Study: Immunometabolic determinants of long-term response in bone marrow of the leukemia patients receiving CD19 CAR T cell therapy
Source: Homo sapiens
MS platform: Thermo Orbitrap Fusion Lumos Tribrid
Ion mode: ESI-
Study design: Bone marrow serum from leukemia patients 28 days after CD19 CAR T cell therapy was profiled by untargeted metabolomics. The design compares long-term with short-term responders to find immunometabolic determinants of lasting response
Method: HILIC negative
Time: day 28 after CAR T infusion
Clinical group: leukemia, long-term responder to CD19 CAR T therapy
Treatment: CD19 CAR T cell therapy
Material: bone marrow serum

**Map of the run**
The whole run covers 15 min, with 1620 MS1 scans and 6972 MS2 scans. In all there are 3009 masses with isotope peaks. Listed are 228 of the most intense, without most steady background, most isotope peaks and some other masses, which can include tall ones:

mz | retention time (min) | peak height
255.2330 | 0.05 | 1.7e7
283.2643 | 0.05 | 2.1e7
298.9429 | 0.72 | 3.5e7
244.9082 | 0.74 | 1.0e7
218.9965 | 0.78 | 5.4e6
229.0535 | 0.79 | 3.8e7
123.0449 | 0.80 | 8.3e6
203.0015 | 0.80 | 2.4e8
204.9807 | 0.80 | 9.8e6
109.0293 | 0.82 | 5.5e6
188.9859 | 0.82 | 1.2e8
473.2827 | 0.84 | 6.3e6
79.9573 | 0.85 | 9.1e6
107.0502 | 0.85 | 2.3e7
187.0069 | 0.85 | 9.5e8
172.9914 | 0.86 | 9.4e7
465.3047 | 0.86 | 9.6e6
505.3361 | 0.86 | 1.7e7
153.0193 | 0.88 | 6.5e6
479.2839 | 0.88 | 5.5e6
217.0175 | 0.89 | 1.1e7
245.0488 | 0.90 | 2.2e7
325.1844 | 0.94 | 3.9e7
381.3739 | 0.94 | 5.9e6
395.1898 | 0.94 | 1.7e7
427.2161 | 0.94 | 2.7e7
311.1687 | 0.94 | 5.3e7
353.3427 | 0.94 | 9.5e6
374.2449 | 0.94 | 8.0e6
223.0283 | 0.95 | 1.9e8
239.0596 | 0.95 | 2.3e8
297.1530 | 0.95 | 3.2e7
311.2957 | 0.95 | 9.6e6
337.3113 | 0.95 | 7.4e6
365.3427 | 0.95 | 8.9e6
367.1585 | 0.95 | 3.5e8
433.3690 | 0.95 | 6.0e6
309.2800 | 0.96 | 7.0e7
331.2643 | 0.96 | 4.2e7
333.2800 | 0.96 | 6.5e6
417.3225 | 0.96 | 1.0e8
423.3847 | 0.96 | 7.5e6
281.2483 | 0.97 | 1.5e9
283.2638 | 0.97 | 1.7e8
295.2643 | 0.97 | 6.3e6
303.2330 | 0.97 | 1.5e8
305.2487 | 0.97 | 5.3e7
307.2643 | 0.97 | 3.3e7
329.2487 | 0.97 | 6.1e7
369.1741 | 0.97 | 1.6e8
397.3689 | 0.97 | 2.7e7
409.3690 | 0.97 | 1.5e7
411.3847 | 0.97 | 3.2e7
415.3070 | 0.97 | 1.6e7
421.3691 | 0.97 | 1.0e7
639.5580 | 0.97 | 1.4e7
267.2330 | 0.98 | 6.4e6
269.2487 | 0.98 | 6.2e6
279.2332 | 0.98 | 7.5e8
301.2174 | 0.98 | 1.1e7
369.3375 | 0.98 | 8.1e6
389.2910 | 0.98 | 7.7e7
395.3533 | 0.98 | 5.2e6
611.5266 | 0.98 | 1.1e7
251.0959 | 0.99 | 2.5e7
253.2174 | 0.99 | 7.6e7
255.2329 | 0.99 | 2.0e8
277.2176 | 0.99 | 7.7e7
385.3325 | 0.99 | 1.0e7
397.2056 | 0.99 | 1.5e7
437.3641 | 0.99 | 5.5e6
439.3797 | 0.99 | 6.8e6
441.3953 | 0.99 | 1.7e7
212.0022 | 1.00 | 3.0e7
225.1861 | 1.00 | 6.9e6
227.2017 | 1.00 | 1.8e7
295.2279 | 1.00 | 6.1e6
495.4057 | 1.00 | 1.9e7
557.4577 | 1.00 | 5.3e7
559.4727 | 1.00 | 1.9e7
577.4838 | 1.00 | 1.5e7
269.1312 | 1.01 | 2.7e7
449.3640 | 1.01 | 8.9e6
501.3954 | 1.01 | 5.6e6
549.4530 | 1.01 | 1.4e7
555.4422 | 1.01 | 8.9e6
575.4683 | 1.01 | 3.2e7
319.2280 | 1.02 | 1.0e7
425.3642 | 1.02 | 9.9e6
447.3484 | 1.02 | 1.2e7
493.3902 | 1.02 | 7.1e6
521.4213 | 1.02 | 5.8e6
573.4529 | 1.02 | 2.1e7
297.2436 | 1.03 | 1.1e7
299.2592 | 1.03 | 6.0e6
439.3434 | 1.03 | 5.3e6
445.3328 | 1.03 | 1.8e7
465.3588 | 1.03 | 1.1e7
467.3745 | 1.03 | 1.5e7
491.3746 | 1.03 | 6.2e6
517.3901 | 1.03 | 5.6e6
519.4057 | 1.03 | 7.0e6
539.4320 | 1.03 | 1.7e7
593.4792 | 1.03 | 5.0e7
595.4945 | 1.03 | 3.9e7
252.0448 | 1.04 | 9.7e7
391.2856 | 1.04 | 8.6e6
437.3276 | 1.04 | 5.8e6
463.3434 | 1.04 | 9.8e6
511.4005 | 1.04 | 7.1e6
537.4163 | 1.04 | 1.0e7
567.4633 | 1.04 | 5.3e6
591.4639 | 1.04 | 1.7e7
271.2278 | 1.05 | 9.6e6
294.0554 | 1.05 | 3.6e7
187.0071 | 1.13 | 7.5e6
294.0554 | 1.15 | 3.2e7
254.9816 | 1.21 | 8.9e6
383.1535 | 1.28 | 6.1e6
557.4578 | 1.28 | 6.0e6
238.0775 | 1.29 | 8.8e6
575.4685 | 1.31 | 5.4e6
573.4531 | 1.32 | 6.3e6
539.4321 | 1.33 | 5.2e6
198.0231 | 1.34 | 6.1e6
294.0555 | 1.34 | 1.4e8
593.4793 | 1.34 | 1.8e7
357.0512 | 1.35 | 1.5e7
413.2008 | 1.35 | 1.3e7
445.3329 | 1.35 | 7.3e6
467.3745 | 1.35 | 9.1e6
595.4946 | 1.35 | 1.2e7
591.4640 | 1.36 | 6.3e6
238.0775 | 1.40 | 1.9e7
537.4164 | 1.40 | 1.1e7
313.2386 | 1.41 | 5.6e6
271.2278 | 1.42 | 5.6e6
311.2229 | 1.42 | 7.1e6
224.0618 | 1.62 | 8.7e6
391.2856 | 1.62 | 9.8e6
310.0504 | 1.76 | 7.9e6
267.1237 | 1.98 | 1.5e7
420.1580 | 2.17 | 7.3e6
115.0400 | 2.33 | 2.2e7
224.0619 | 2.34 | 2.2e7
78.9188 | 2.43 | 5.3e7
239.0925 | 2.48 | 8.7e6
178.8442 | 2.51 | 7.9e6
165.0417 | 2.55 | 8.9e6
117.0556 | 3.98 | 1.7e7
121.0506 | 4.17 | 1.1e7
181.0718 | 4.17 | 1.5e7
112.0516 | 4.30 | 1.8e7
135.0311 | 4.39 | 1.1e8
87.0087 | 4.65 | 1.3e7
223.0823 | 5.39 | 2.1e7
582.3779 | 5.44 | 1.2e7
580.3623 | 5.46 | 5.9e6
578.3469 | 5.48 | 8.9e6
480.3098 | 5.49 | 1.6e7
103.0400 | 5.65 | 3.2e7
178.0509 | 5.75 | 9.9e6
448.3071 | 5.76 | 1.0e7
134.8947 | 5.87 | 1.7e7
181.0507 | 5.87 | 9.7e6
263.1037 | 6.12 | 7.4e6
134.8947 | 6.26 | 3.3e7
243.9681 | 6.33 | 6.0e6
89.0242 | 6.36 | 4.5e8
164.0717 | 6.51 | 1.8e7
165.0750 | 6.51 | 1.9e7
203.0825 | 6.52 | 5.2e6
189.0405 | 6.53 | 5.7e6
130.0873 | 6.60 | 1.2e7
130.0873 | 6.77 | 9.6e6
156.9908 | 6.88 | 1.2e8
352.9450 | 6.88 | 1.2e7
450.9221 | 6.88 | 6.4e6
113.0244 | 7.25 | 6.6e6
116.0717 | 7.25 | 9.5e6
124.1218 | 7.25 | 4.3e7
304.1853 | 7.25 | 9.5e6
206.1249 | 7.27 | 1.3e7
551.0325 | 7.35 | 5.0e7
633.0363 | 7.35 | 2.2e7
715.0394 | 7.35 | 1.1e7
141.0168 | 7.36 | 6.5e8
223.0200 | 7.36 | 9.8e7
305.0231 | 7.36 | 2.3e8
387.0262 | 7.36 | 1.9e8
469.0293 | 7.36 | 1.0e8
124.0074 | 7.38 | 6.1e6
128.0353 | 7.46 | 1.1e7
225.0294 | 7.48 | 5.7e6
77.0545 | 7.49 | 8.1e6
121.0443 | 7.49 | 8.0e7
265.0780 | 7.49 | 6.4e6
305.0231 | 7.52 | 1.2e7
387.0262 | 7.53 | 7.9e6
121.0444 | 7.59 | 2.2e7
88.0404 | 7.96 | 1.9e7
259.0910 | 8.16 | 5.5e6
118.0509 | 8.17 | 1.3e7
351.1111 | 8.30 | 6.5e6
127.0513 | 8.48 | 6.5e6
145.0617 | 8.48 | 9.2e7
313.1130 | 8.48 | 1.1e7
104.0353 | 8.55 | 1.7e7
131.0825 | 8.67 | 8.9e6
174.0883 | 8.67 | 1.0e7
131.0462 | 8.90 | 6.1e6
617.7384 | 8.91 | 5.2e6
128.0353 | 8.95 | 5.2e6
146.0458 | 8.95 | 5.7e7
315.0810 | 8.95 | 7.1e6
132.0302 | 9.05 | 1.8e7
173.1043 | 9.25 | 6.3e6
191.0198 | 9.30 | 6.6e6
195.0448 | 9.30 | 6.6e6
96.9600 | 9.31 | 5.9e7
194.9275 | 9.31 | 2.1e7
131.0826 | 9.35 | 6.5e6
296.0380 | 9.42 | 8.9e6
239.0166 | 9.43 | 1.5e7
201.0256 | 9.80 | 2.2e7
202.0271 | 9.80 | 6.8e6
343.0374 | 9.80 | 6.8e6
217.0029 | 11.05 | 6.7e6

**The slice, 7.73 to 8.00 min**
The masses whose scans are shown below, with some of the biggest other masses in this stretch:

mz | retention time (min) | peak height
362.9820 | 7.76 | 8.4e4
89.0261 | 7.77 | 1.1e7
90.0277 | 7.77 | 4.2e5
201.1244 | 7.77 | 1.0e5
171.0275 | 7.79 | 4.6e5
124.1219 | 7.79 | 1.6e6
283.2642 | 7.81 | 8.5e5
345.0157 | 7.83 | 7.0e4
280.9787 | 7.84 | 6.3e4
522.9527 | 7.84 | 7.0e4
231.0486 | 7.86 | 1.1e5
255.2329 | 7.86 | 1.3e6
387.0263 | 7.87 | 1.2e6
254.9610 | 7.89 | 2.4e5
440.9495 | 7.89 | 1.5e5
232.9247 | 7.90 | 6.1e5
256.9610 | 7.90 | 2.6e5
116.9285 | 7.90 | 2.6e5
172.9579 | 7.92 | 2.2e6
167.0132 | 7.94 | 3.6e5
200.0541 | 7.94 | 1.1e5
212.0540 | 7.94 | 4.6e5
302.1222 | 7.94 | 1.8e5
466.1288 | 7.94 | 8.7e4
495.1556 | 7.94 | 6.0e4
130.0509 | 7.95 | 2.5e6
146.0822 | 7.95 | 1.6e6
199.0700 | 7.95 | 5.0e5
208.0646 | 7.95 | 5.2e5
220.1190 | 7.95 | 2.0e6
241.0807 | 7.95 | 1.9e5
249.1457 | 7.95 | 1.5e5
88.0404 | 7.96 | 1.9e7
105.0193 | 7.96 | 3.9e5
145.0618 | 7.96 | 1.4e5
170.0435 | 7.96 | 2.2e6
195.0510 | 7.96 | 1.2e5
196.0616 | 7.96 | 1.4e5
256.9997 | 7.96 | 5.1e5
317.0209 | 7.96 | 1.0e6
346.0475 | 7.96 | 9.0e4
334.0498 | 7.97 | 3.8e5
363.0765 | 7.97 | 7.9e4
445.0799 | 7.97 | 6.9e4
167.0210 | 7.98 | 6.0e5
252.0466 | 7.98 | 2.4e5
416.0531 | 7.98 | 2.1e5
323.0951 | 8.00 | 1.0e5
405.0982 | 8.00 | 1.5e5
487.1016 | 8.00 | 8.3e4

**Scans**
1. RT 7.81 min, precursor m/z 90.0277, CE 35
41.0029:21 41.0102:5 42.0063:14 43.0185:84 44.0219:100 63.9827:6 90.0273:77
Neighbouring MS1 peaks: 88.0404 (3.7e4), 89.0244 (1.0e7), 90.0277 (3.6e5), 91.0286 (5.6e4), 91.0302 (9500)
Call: Ion formula C3H5O3-; adduct and structure open. What was isolated is the M+1 isotope of that ion.

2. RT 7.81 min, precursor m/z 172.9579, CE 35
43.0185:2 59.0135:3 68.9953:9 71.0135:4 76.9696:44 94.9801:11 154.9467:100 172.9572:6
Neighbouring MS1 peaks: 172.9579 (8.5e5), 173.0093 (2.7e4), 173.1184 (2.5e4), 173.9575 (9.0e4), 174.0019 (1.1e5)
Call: Likely inorganic or metal-containing ion.

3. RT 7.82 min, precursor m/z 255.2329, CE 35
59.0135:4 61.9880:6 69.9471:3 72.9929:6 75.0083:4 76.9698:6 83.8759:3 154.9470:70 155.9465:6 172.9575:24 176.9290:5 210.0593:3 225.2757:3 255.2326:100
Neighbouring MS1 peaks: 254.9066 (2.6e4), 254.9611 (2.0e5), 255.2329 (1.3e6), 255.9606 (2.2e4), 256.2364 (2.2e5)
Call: Ion formula C16H31O2-; adduct and structure open.

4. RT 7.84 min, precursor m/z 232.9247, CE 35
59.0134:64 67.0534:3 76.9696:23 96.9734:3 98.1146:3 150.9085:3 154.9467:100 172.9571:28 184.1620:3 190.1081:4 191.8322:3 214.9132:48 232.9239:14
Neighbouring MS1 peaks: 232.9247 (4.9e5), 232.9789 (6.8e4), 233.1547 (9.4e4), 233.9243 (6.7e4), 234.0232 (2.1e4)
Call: Likely inorganic or metal-containing ion.

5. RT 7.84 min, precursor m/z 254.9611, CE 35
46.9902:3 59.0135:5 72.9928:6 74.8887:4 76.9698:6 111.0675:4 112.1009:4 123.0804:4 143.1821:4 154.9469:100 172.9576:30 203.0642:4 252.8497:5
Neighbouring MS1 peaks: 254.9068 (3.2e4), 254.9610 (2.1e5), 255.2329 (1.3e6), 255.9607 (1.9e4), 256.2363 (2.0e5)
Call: Likely inorganic or metal-containing ion. The spectrum may be mixed.

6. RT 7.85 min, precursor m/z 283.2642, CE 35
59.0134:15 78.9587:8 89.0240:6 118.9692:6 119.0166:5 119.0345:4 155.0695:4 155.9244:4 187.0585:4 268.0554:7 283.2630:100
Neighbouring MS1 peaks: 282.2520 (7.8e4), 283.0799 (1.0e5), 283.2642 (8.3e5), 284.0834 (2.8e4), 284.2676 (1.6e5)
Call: Likely formula C18H36O2 ([M-H]-, ion C18H35O2-).

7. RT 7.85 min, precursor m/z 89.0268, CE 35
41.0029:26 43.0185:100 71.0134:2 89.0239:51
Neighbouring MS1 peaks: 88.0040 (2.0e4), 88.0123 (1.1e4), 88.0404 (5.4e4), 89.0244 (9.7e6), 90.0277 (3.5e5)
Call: Unassigned.

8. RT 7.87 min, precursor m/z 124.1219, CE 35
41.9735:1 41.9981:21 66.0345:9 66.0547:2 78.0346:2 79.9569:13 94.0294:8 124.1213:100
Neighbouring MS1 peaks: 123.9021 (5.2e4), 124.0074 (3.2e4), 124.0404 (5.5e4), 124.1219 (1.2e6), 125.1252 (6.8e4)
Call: No annotation.

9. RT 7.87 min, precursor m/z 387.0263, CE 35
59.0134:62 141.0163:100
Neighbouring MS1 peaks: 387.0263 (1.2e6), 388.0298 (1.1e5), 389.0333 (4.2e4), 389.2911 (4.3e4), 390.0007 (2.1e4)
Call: Reads as salt cluster ion (C10H15O10Na4-).

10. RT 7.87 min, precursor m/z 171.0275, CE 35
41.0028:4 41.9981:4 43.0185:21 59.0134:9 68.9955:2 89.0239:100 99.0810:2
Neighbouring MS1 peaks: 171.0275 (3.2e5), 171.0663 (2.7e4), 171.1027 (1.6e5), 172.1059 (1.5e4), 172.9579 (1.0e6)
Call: Tentatively 3-hydroxybutyric acid, CC(O)CC(=O)O (C4H8O3, [M-H+HCOONa]-). Another ion of the same compound would help confirm this.
Fragment ions:
  41.0028 = C2HO-
  43.0185 = C2H3O-
  59.0134 = C2H3O2-
  89.0239 = C3H5O3- loss of C2H3NaO2

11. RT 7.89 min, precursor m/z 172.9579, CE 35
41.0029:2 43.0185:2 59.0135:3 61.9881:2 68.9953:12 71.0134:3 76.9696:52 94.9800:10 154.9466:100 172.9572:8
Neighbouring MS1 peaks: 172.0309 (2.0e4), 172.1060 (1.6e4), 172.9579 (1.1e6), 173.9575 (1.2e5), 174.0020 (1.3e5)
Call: Likely inorganic or metal-containing ion.

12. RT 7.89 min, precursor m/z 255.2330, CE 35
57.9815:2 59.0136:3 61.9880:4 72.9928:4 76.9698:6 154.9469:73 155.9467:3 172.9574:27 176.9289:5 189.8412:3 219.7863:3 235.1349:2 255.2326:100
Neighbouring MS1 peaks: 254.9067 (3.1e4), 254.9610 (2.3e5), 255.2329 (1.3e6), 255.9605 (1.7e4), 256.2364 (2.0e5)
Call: Ion formula C16H31O2-; adduct and structure open. Some main peaks are unassigned, so the spectrum may be mixed.

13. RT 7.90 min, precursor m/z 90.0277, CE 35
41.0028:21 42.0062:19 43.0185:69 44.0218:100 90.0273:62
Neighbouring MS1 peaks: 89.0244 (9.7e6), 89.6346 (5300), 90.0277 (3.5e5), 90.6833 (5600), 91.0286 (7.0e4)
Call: Ion formula C3H5O3-; adduct and structure open. What was isolated is the M+1 isotope of that ion.

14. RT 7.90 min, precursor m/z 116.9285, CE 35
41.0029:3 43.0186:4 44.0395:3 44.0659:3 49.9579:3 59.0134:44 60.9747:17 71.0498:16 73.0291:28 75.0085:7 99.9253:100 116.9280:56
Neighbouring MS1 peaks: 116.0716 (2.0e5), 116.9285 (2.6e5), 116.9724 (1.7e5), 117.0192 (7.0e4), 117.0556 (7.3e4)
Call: No confident match or formula. The spectrum may be mixed.

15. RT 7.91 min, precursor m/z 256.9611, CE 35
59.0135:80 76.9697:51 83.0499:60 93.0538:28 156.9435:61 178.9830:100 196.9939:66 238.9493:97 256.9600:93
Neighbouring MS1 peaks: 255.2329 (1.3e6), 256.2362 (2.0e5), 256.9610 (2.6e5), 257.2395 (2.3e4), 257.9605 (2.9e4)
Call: Likely inorganic or metal-containing ion. The spectrum may be mixed.

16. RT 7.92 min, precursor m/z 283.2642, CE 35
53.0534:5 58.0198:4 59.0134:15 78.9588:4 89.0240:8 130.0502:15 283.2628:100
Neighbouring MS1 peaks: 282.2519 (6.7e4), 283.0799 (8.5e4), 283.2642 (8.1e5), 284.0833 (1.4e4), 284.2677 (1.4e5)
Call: A weak lead: FA 18:0, C18H36O2, [M-H]-.

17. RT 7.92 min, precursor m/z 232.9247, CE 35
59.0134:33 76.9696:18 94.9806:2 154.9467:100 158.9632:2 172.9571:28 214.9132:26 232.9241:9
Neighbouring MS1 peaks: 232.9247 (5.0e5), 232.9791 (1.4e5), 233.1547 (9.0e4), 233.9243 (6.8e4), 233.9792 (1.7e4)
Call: Likely inorganic or metal-containing ion.

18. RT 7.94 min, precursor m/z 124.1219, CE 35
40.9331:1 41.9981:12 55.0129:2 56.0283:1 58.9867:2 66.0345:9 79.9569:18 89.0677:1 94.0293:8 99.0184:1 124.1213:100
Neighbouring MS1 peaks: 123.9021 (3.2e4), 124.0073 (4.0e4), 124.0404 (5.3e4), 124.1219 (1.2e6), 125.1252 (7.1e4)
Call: Not annotated.

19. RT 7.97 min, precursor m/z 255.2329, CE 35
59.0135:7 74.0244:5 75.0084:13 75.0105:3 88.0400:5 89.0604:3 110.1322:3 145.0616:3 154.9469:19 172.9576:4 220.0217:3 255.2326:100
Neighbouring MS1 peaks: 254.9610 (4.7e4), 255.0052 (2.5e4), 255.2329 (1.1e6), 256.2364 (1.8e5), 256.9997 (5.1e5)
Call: Ion formula C16H31O2-; adduct and structure open.

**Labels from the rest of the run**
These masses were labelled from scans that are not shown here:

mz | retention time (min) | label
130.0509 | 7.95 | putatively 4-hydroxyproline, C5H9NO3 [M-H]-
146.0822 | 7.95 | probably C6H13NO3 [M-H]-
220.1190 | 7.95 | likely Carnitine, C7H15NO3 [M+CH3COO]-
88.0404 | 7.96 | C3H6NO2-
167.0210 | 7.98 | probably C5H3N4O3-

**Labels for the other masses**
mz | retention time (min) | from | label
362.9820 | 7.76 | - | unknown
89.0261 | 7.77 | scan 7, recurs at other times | unknown (perhaps background, or a peak's tail)
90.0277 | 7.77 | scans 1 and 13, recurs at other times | perhaps an isotope peak of C3H5O3- (perhaps background, or a peak's tail)
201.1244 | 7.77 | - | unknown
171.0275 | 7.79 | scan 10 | tentatively 3-hydroxybutyric acid, C4H8O3 [M-H+HCOONa]-
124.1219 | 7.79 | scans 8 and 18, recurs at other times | unknown (perhaps background, or a peak's tail)
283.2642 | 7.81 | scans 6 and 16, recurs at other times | tentatively FA 18:0, C18H36O2 [M-H]- (perhaps background, or a peak's tail)
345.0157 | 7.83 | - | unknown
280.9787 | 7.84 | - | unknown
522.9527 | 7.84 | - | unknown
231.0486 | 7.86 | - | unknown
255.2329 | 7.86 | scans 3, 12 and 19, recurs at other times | probably C16H31O2- (perhaps background, or a peak's tail)
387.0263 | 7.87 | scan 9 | probably a salt cluster ion
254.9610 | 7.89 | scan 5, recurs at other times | probably an inorganic or metal-containing ion (perhaps background, or a peak's tail)
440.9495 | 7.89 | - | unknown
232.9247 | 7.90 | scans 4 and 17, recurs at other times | probably an inorganic or metal-containing ion (perhaps background, or a peak's tail)
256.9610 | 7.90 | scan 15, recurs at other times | probably an inorganic or metal-containing ion (perhaps background, or a peak's tail)
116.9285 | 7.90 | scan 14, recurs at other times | unknown (perhaps background, or a peak's tail)
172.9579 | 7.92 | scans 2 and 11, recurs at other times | probably an inorganic or metal-containing ion (perhaps background, or a peak's tail)
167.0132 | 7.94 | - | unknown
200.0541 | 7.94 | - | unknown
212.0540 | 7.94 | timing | probably [M-H+CH3COONa]- of the molecule that gives 130.0509 (putatively 4-hydroxyproline)
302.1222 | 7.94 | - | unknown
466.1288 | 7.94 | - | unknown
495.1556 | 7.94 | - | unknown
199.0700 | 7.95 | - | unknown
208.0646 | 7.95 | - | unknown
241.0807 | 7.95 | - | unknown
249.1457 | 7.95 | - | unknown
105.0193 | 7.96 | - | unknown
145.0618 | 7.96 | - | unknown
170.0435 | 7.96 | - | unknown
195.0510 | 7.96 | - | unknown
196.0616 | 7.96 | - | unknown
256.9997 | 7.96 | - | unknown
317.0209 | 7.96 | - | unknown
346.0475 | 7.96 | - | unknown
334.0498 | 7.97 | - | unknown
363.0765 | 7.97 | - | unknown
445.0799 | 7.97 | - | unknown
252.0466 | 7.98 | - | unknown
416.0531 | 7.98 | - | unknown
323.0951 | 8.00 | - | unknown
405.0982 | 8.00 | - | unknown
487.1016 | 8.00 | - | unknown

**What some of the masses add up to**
- At 7.95 min, 2 masses probably come from one molecule, putatively 4-hydroxyproline (C5H9NO3): 130.0509 [M-H]- and 212.0540 [M-H+CH3COONa]-.